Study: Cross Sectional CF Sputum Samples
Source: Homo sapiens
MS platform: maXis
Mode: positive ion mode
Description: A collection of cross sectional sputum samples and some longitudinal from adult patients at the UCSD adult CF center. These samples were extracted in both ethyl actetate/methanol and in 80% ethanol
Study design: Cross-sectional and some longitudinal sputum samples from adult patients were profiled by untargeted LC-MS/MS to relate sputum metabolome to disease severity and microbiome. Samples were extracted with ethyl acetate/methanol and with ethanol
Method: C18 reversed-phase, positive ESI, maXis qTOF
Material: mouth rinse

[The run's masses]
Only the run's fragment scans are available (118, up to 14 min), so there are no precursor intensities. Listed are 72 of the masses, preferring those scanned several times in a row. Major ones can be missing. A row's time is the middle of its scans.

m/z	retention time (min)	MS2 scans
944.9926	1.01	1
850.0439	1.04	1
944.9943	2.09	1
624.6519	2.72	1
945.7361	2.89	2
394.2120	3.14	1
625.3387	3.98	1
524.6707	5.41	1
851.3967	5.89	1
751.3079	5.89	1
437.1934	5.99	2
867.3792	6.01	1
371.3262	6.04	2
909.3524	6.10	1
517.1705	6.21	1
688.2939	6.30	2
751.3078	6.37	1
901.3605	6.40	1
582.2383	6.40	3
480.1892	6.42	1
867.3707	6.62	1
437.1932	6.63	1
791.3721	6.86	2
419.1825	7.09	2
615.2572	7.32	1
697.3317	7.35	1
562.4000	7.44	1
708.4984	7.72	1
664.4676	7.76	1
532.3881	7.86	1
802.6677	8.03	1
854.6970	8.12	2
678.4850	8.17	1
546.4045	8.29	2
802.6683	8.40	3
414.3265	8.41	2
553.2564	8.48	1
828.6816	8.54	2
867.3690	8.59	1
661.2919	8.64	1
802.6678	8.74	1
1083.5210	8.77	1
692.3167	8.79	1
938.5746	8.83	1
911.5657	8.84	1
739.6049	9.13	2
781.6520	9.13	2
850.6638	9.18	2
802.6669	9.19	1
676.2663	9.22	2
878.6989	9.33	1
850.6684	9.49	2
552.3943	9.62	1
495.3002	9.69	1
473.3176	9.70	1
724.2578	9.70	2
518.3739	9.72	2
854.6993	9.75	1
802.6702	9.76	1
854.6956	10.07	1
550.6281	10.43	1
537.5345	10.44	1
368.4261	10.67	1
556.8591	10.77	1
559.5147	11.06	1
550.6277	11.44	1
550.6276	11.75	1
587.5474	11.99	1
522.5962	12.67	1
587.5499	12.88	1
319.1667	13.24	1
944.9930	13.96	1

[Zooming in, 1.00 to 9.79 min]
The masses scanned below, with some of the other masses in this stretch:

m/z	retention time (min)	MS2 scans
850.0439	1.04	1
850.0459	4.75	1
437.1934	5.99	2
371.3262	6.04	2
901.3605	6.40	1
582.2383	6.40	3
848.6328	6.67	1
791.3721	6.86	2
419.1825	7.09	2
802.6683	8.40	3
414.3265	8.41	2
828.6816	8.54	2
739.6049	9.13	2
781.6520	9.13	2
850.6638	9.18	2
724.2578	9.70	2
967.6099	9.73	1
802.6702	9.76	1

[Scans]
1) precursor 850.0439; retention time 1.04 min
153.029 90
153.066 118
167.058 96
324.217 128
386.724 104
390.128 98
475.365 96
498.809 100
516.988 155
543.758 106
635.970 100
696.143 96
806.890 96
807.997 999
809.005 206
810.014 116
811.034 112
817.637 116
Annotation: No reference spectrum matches. Formula: undetermined. Mass differences fit C3H6 to 807.997. By mass alone: 153.029 C6H5N2O3+.

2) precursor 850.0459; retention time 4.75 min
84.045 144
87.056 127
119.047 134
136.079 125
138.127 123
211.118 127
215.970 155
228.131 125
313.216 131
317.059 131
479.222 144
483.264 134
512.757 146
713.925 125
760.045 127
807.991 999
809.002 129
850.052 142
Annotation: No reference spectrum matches. Formula: undetermined. By mass alone: 138.127 C9H16N+, 87.056 C3H7N2O+, 84.045 C4H6NO+.

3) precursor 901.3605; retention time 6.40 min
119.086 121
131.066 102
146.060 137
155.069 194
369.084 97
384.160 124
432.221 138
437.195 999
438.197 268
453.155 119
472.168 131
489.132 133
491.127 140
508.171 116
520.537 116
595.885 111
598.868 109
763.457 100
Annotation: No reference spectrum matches. Formula: undetermined. By mass alone: 119.086 C9H11+.

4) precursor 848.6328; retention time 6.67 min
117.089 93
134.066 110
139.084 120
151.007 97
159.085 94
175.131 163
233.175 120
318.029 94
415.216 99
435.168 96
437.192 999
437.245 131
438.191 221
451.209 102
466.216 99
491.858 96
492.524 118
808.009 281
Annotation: Ion formula probably C42H90NO15+. This spectrum alone may not be enough to confirm it.

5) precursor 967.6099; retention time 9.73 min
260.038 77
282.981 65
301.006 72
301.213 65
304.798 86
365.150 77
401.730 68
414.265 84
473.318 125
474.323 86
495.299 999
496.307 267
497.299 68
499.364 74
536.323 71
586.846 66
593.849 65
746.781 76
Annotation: Ion C58H90NaO6P2+, likely [2M+Na]+ of C29H45O3P; structure open. Likely class: Benzene and substituted derivatives. This ion alone may not settle the call.
Peak assignments:
  301.213: C18H30NaO2+

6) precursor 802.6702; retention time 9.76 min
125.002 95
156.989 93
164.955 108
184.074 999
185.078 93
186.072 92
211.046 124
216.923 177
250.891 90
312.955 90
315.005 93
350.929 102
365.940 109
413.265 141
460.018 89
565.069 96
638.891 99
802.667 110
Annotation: A weak lead: PC O-38:1, C46H92NO7P, [M+H]+.
Peak assignments:
  802.667: C46H93NO7P+ (precursor)
  413.265: C19H42O7P+
  184.074: C5H15NO4P+
  156.989: C2H6O6P+

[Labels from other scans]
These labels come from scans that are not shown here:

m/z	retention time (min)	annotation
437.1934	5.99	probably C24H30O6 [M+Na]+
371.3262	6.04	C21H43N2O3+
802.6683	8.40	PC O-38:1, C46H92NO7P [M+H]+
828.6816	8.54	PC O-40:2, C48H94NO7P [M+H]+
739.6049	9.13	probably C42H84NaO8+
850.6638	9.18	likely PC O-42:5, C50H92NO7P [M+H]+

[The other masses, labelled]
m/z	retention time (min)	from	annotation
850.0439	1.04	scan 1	no label
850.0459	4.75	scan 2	no label
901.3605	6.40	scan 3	no label
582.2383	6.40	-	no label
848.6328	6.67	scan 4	tentatively C42H90NO15+
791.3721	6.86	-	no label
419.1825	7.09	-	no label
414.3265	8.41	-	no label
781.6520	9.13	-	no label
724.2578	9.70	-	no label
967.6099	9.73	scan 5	probably C29H45O3P [2M+Na]+
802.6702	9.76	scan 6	tentatively PC O-38:1, C46H92NO7P [M+H]+